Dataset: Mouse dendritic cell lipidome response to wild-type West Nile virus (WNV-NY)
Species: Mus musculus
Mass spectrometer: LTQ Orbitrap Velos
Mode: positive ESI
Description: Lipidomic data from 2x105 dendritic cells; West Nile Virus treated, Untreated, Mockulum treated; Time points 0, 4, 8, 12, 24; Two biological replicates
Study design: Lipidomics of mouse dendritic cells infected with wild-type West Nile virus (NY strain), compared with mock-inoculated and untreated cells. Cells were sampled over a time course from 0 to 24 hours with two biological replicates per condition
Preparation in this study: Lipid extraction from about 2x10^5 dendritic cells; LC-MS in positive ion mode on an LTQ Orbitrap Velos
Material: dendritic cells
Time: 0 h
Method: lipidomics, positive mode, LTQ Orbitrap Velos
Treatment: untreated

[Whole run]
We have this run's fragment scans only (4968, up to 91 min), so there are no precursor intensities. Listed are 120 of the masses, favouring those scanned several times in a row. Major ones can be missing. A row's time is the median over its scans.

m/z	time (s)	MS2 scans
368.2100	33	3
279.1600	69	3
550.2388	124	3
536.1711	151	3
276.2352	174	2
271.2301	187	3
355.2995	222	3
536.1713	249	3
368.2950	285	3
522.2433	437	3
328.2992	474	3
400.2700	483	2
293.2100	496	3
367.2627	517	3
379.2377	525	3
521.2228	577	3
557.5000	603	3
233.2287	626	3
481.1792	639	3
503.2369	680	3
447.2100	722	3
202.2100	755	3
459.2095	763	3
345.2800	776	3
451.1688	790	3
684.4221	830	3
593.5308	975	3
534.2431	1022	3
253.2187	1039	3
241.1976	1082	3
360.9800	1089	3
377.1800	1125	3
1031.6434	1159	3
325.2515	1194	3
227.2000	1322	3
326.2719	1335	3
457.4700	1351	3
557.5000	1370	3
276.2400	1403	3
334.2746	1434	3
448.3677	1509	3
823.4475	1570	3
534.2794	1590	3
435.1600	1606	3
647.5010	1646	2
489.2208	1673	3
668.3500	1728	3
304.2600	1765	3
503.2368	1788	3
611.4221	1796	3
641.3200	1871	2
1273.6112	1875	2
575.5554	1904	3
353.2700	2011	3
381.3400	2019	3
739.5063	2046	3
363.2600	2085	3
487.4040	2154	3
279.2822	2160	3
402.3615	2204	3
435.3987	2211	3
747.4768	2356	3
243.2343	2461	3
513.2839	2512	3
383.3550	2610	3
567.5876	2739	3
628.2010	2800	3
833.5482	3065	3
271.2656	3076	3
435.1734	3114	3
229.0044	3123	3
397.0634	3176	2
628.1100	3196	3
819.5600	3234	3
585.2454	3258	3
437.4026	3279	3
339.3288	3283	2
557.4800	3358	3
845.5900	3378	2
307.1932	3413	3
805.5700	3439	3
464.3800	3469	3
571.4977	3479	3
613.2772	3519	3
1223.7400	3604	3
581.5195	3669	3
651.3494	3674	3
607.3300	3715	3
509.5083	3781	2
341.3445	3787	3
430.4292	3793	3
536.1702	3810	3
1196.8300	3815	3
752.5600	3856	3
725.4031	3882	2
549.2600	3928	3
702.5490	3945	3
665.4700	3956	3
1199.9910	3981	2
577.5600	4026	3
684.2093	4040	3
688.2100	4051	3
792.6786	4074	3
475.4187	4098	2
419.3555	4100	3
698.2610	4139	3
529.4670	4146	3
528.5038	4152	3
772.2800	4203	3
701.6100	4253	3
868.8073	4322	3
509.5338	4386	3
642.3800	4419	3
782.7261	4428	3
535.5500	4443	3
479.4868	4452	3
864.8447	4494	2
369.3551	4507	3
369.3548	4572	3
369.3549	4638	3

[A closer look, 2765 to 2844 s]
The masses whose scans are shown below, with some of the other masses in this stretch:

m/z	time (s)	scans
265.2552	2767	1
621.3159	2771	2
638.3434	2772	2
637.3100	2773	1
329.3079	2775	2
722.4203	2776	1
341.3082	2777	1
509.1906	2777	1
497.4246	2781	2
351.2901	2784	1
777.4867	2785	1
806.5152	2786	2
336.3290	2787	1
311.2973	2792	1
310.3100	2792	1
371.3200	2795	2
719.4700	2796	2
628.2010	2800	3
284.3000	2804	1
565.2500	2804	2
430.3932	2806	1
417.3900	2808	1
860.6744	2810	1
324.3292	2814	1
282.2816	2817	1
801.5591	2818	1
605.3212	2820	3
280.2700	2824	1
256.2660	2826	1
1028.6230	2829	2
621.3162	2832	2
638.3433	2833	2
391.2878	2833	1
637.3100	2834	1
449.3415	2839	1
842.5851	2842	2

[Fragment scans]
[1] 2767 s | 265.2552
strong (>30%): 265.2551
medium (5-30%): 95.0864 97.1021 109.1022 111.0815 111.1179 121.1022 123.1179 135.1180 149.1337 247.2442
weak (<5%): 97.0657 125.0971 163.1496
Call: Composition C18H33O+; not identified further. Estimated probability 1.00. Likely class: Fatty Acyls.
Annotated peaks:
265.2551 C18H33O+ precursor
247.2442 C18H31+ (H2O lost)
163.1496 C12H19+
149.1337 C11H17+
135.1180 C10H15+
125.0971 C8H13O+
123.1179 C9H15+
121.1022 C9H13+
111.1179 C8H15+
111.0815 C7H11O+
109.1022 C8H13+
97.1021 C7H13+
97.0657 C6H9O+
95.0864 C7H11+

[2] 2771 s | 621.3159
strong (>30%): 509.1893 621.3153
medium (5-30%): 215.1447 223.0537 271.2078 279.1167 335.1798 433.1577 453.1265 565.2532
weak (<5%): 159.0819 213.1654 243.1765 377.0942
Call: Likely formula C33H50O7P2 ([M+H]+, ion C33H51O7P2+). Estimated probability 0.96. Likely class: Benzene and substituted derivatives.
Annotated peaks:
621.3153 C33H51O7P2+ precursor
565.2532 C29H43O7P2+ (C4H8 lost)
509.1893 C25H35O7P2+
453.1265 C21H27O7P2+
433.1577 C19H31O7P2+
377.0942 C15H23O7P2+
335.1798 C19H28O3P+
279.1167 C15H20O3P+
271.2078 C19H27O+
243.1765 C17H23O+
223.0537 C11H12O3P+
215.1447 C15H19O+
213.1654 C16H21+
159.0819 C11H11O+

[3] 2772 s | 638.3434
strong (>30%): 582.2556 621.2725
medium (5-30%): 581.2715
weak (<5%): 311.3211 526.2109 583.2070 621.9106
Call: Ion formula probably C33H54NO7P2+. This ion alone may not settle the call. Some main peaks are unassigned, so the spectrum may be mixed.

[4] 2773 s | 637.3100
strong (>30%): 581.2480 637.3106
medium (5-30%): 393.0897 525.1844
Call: Losses from the precursor: C4H8 to 581.2480. Ranked ion formulas (unconfirmed): C29H49O15+, score 0.39; C27H50NaO15+, score 0.10; C33H49O10S+, score 0.08. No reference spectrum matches.

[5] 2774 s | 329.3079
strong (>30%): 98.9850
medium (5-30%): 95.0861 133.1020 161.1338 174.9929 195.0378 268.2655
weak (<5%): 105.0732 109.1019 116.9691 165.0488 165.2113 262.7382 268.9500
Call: Fragments with one fitting formula: 95.0861 C7H11+. No confident formula. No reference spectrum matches.

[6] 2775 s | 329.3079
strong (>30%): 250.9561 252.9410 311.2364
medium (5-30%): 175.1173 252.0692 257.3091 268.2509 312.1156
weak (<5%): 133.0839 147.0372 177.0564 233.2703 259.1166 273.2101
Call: Ion formula probably C20H41O3+. Some main peaks are unassigned, so the spectrum may be mixed.

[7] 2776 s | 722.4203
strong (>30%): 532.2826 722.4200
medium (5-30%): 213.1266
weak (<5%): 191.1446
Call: Likely formula C42H57N3O6 ([M+Na]+, ion C42H57N3NaO6+). Estimated probability 0.89. Likely class: Benzene and substituted derivatives.
Annotated peaks:
722.4200 C42H57N3NaO6+ precursor
532.2826 C29H39N3NaO5+
213.1266 C13H18NaO+
191.1446 C13H19O+

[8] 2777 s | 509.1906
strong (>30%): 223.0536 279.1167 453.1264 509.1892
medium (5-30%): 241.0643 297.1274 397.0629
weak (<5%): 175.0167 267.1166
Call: Reads as metal adduct ion. Estimated probability 0.66.

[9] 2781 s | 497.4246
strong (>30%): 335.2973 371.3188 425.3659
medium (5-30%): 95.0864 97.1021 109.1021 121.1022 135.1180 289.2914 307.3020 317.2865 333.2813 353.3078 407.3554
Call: Formula C30H56O5 ([M+H]+), rings plus double bonds: 3. No structure assigned.
Annotated peaks:
425.3659 C26H49O4+ (C4H8O lost)
407.3554 C26H47O3+ (C4H10O2 lost)
371.3188 C22H43O4+
353.3078 C22H41O3+
335.2973 C22H39O2+
307.3020 C21H39O+
289.2914 C21H37+
135.1180 C10H15+
121.1022 C9H13+
109.1021 C8H13+
97.1021 C7H13+
95.0864 C7H11+

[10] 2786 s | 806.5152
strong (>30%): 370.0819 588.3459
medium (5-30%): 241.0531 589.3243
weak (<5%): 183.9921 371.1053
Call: [M+Na]+ of C48H69N3O6, probably Irganox 3114, CC(C)(C)c1cc(Cn2c(=O)n(Cc3cc(C(C)(C)C)c(O)c(C(C)(C)C)c3)c(=O)n(Cc3cc(C(C)(C)C)c(O)c(C(C)(C)C)c3)c2=O)cc(C(C)(C)C)c1O. Estimated probability 0.80.
Annotated peaks:
371.1053 C22H15N2O4+
370.0819 C19H13N3NaO4+
Possible structures for C48H69N3O6 [M+Na]+ (probability):
0.80 Irganox 3114, CC(C)(C)c1cc(Cn2c(=O)n(Cc3cc(C(C)(C)C)c(O)c(C(C)(C)C)c3)c(=O)n(Cc3cc(C(C)(C)C)c(O)c(C(C)(C)C)c3)c2=O)cc(C(C)(C)C)c1O
0.20 other

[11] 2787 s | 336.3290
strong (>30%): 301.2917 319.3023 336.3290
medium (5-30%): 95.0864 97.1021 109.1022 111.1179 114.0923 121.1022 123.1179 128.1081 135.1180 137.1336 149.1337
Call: A weak lead: FA 22:2 amide, C22H41NO, [M+H]+. Estimated probability 0.78.
Annotated peaks:
336.3290 C22H42NO+ precursor
319.3023 C22H39O+ (NH3 lost)
301.2917 C22H37+ (H2O + NH3 lost)
149.1337 C11H17+
137.1336 C10H17+
135.1180 C10H15+
128.1081 C7H14NO+
123.1179 C9H15+
121.1022 C9H13+
114.0923 C6H12NO+
111.1179 C8H15+
109.1022 C8H13+
97.1021 C7H13+
95.0864 C7H11+

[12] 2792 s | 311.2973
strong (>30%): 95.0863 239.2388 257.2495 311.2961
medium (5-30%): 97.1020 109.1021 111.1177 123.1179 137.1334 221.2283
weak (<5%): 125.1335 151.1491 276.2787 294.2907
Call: Composition C20H39O2+; not identified further. Estimated probability 0.98.
Annotated peaks:
311.2961 C20H39O2+ precursor
257.2495 C16H33O2+ (C4H6 lost)
239.2388 C16H31O+ (C4H8O lost)
221.2283 C16H29+ (C4H10O2 lost)
151.1491 C11H19+
137.1334 C10H17+
125.1335 C9H17+
123.1179 C9H15+
111.1177 C8H15+
109.1021 C8H13+
97.1020 C7H13+
95.0863 C7H11+

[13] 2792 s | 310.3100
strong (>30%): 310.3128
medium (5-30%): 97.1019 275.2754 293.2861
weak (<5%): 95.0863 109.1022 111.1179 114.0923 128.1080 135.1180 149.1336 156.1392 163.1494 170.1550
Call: Fragments with one fitting formula: 128.1080 C7H14NO+, 114.0923 C6H12NO+, 111.1179 C8H15+, 109.1022 C8H13+, 97.1019 C7H13+, 95.0863 C7H11+. No confident formula. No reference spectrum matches.

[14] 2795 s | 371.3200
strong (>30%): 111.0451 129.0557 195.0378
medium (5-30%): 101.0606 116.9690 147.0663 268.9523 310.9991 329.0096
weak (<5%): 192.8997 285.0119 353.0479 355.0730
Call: Composition C22H43O4+; not identified further. Some main peaks are unassigned, so the spectrum may be mixed.

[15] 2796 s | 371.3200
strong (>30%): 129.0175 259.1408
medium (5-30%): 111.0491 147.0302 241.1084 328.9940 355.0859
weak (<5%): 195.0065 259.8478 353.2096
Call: Composition C22H43O4+; not identified further. This scan alone may not settle the call. Some main peaks are unassigned, so the spectrum may be mixed.

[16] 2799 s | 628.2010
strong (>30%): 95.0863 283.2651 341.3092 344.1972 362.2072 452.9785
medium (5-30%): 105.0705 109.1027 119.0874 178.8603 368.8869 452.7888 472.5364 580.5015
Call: Fragments with one fitting formula: 109.1027 C8H13+, 105.0705 C8H9+, 95.0863 C7H11+. No confident formula. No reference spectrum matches.

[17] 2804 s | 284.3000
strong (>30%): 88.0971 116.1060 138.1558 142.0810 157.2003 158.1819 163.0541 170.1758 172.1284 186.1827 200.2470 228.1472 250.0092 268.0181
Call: No confident formula. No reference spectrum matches.

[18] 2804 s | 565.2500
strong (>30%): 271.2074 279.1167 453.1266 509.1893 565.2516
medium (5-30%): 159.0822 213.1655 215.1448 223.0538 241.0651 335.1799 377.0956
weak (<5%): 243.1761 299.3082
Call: Ion formula probably C29H43O7P2+. Estimated probability 0.58.
Annotated peaks:
565.2516 C29H43O7P2+ precursor
509.1893 C25H35O7P2+ (C4H8 lost)
453.1266 C21H27O7P2+
377.0956 C15H23O7P2+
335.1799 C19H28O3P+
279.1167 C15H20O3P+
271.2074 C19H27O+
243.1761 C17H23O+
241.0651 C11H14O4P+
223.0538 C11H12O3P+
215.1448 C15H19O+
213.1655 C16H21+
159.0822 C11H11O+

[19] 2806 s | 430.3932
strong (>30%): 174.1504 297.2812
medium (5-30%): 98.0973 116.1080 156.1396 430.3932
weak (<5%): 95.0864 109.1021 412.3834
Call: Likely formula C25H51NO4 ([M+H]+, ion C25H52NO4+). Estimated probability 0.97. Likely class: Fatty Acyls.
Annotated peaks:
430.3932 C25H52NO4+ precursor
297.2812 C19H37O2+
174.1504 C9H20NO2+
156.1396 C9H18NO+
116.1080 C6H14NO+
98.0973 C6H12N+
95.0864 C7H11+
Possible structures for C25H51NO4 [M+H]+ (probability):
0.17 CCCCCCCCCCCCCCCC(=O)OC(C)CN(CC(C)O)CC(C)O (in silico)
0.83 other

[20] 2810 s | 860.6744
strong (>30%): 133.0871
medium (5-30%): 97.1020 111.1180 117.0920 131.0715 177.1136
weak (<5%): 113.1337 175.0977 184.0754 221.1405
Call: Tentatively CCCCCCCCCCCCCCCCCCOCCOCCOCCOCCOCCOCCOCCOCCOCCOCCOCCOCCOCCO or a related isomer (C44H90O14, [M+NH4]+). Estimated probability 0.52. Likely class: Organooxygen compounds.
Annotated peaks:
177.1136 C8H17O4+
133.0871 C6H13O3+
131.0715 C6H11O3+
117.0920 C6H13O2+
111.1180 C8H15+
97.1020 C7H13+
Possible structures for C44H90O14 [M+NH4]+ (probability):
0.38 CCCCCCCCCCCCCCCCCCOCCOCCOCCOCCOCCOCCOCCOCCOCCOCCOCCOCCOCCO
0.62 other

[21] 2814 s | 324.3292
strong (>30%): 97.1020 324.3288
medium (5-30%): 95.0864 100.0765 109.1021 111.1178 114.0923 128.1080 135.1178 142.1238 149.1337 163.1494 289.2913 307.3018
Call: A weak lead: FA 21:1 amide, C21H41NO, [M+H]+. Estimated probability 0.65.
Annotated peaks:
324.3288 C21H42NO+ precursor
307.3018 C21H39O+ (NH3 lost)
289.2913 C21H37+ (H2O + NH3 lost)
163.1494 C12H19+
149.1337 C11H17+
142.1238 C8H16NO+
135.1178 C10H15+
128.1080 C7H14NO+
114.0923 C6H12NO+
111.1178 C8H15+
109.1021 C8H13+
100.0765 C5H10NO+
97.1020 C7H13+
95.0864 C7H11+

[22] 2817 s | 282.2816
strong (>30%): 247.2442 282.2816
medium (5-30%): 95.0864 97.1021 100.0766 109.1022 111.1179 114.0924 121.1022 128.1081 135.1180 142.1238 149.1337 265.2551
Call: A weak lead: FA 18:1 amide, C18H35NO, [M+H]+. Estimated probability 0.53.
Annotated peaks:
282.2816 C18H36NO+ precursor
265.2551 C18H33O+ (NH3 lost)
247.2442 C18H31+ (H2O + NH3 lost)
149.1337 C11H17+
142.1238 C8H16NO+
135.1180 C10H15+
128.1081 C7H14NO+
121.1022 C9H13+
114.0924 C6H12NO+
111.1179 C8H15+
109.1022 C8H13+
100.0766 C5H10NO+
97.1021 C7H13+
95.0864 C7H11+

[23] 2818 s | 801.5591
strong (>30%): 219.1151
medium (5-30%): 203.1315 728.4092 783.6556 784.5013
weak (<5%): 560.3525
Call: Ion formula probably C48H73N4O6+. This ion alone may not settle the call. Estimated probability 0.74.
Annotated peaks:
219.1151 C12H15N2O2+
203.1315 C11H15N4+

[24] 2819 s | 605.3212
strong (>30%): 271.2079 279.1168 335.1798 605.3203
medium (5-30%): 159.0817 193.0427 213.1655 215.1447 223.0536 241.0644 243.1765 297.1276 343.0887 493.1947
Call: [M+H]+ of Bis (2,4-di-tert-butylphenyl) pentaerythritol diphosphite (C33H50O6P2); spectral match. c1cc(OP2OCC3(COP(Oc4ccc(C(C)(C)C)cc4C(C)(C)C)OC3)CO2)c(C(C)(C)C)cc1C(C)(C)C.
Annotated peaks:
605.3203 C33H51O6P2+ precursor
335.1798 C19H28O3P+
279.1168 C15H20O3P+
271.2079 C19H27O+
243.1765 C17H23O+
223.0536 C11H12O3P+
215.1447 C15H19O+
213.1655 C16H21+
159.0817 C11H11O+

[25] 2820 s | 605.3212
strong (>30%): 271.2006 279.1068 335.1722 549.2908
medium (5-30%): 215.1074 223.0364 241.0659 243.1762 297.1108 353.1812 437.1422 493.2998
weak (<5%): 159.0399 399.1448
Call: Composition C33H51O6P2+; not identified further. This scan alone may not settle the call.

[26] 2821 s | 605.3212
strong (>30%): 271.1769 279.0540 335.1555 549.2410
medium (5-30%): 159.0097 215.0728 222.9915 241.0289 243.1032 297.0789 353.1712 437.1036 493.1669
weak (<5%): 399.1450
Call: Composition C33H51O6P2+; not identified further. This scan alone may not settle the call.

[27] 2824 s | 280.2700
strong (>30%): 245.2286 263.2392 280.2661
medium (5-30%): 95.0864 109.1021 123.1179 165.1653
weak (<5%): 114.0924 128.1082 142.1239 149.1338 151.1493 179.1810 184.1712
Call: No confident formula. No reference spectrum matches.

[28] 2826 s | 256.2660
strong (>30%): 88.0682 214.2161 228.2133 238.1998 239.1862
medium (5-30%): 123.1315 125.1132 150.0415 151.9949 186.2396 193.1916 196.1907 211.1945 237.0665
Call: Ion formula probably C16H34NO+. This scan alone may not settle the call. Some main peaks are unassigned, so the spectrum may be mixed.

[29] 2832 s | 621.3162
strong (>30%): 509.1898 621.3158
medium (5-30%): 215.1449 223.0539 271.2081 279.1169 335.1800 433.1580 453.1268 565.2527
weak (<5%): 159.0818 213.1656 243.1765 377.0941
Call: Likely formula C33H50O7P2 ([M+H]+, ion C33H51O7P2+). Estimated probability 0.96. Likely class: Benzene and substituted derivatives.
Annotated peaks:
621.3158 C33H51O7P2+ precursor
565.2527 C29H43O7P2+ (C4H8 lost)
509.1898 C25H35O7P2+
453.1268 C21H27O7P2+
433.1580 C19H31O7P2+
377.0941 C15H23O7P2+
335.1800 C19H28O3P+
279.1169 C15H20O3P+
271.2081 C19H27O+
243.1765 C17H23O+
223.0539 C11H12O3P+
215.1449 C15H19O+
213.1656 C16H21+
159.0818 C11H11O+

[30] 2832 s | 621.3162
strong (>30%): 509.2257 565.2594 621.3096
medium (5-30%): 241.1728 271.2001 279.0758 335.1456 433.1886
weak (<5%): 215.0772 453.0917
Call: Composition C33H51O7P2+; not identified further. This scan alone may not settle the call.

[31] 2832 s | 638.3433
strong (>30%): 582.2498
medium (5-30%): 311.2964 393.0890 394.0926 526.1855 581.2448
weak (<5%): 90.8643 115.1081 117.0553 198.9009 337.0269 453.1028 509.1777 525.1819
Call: Ion formula probably C33H54NO7P2+. This ion alone may not settle the call. Some main peaks are unassigned, so the spectrum may be mixed.

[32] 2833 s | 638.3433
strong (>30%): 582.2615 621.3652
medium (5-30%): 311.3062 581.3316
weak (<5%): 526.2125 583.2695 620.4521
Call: Ion formula probably C33H54NO7P2+. This ion alone may not settle the call. Some main peaks are unassigned, so the spectrum may be mixed.

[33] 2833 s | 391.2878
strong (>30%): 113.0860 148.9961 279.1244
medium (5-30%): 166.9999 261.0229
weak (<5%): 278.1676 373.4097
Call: Composition C24H39O4+; not identified further. This scan alone may not settle the call. Some main peaks are unassigned, so the spectrum may be mixed.

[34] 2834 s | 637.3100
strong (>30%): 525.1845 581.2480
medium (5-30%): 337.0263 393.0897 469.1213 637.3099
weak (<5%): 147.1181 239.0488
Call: Losses from the precursor: C4H8 to 581.2480. Ranked ion formulas (unconfirmed): C27H50NaO15+, score 0.73. Top candidate: [M+Na]+ of C27H50O15. If C27H50NaO15+: fragments: 581.2480 C23H42NaO15+, 525.1845 C19H34NaO15+, 469.1213 C15H26NaO15+, 393.0897 C11H21O15+. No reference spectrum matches.

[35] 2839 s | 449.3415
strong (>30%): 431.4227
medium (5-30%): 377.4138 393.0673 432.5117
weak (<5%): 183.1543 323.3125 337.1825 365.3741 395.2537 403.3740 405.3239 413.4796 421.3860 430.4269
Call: Ion formula probably C26H45N2O4+. This scan alone may not settle the call. Some main peaks are unassigned, so the spectrum may be mixed.

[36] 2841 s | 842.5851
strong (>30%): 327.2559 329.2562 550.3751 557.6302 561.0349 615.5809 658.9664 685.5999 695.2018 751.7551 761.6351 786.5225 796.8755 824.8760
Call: Losses from the precursor: C4H8 to 786.5225. No confident formula. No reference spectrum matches.

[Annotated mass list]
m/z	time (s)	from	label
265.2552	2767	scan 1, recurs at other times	C18H33O+ (perhaps background, or a peak's tail)
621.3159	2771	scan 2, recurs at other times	probably C33H50O7P2 [M+H]+ (perhaps background, or a peak's tail)
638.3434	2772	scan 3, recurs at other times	tentatively C33H54NO7P2+ (the spectrum may be mixed) (perhaps background, or a peak's tail)
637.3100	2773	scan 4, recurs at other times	unlabelled (perhaps background, or a peak's tail)
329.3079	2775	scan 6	tentatively C20H41O3+ (the spectrum may be mixed)
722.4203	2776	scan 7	probably C42H57N3O6 [M+Na]+
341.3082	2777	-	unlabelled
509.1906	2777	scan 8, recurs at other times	probably a metal adduct ion (perhaps background, or a peak's tail)
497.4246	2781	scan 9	probably C30H56O5 [M+H]+
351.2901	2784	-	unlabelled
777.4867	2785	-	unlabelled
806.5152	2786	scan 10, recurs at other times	likely Irganox 3114, C48H69N3O6 [M+Na]+, usually a lab contaminant (perhaps background, or a peak's tail)
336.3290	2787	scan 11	tentatively FA 22:2 amide, C22H41NO [M+H]+, usually a lab contaminant
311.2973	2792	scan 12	C20H39O2+
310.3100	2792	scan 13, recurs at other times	unlabelled (perhaps background, or a peak's tail)
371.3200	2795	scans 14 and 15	probably C22H43O4+ (the spectrum may be mixed)
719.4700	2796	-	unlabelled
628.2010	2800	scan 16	unlabelled
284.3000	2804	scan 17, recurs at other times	unlabelled (perhaps background, or a peak's tail)
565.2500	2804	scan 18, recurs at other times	tentatively C29H43O7P2+ (perhaps background, or a peak's tail)
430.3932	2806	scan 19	probably C25H51NO4 [M+H]+
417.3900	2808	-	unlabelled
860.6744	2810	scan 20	tentatively CCCCCCCCCCCCCCCCCCOCCOCCOCCOCCOCCOCCOCCOCCOCCOCCOCCOCCOCCO or an isomer, C44H90O14 [M+NH4]+, usually a lab contaminant
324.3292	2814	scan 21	tentatively FA 21:1 amide, C21H41NO [M+H]+, usually a lab contaminant
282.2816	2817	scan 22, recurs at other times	tentatively FA 18:1 amide, C18H35NO [M+H]+, usually a lab contaminant (perhaps background, or a peak's tail)
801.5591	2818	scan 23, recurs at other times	tentatively C48H73N4O6+ (perhaps background, or a peak's tail)
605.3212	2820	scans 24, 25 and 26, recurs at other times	putatively Bis (2,4-di-tert-butylphenyl) pentaerythritol diphosphite, C33H50O6P2 [M+H]+, usually a lab contaminant (perhaps background, or a peak's tail)
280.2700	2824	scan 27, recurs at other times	unlabelled (perhaps background, or a peak's tail)
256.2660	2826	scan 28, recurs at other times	tentatively C16H34NO+ (the spectrum may be mixed) (perhaps background, or a peak's tail)
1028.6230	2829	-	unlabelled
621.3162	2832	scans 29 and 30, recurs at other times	probably C33H50O7P2 [M+H]+ (perhaps background, or a peak's tail)
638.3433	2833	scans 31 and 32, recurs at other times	tentatively C33H54NO7P2+ (the spectrum may be mixed) (perhaps background, or a peak's tail)
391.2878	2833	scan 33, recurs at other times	probably C24H39O4+ (the spectrum may be mixed) (perhaps background, or a peak's tail)
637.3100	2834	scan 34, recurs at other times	unlabelled (perhaps background, or a peak's tail)
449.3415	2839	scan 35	tentatively C26H45N2O4+ (the spectrum may be mixed)
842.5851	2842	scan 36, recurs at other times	unlabelled (perhaps background, or a peak's tail)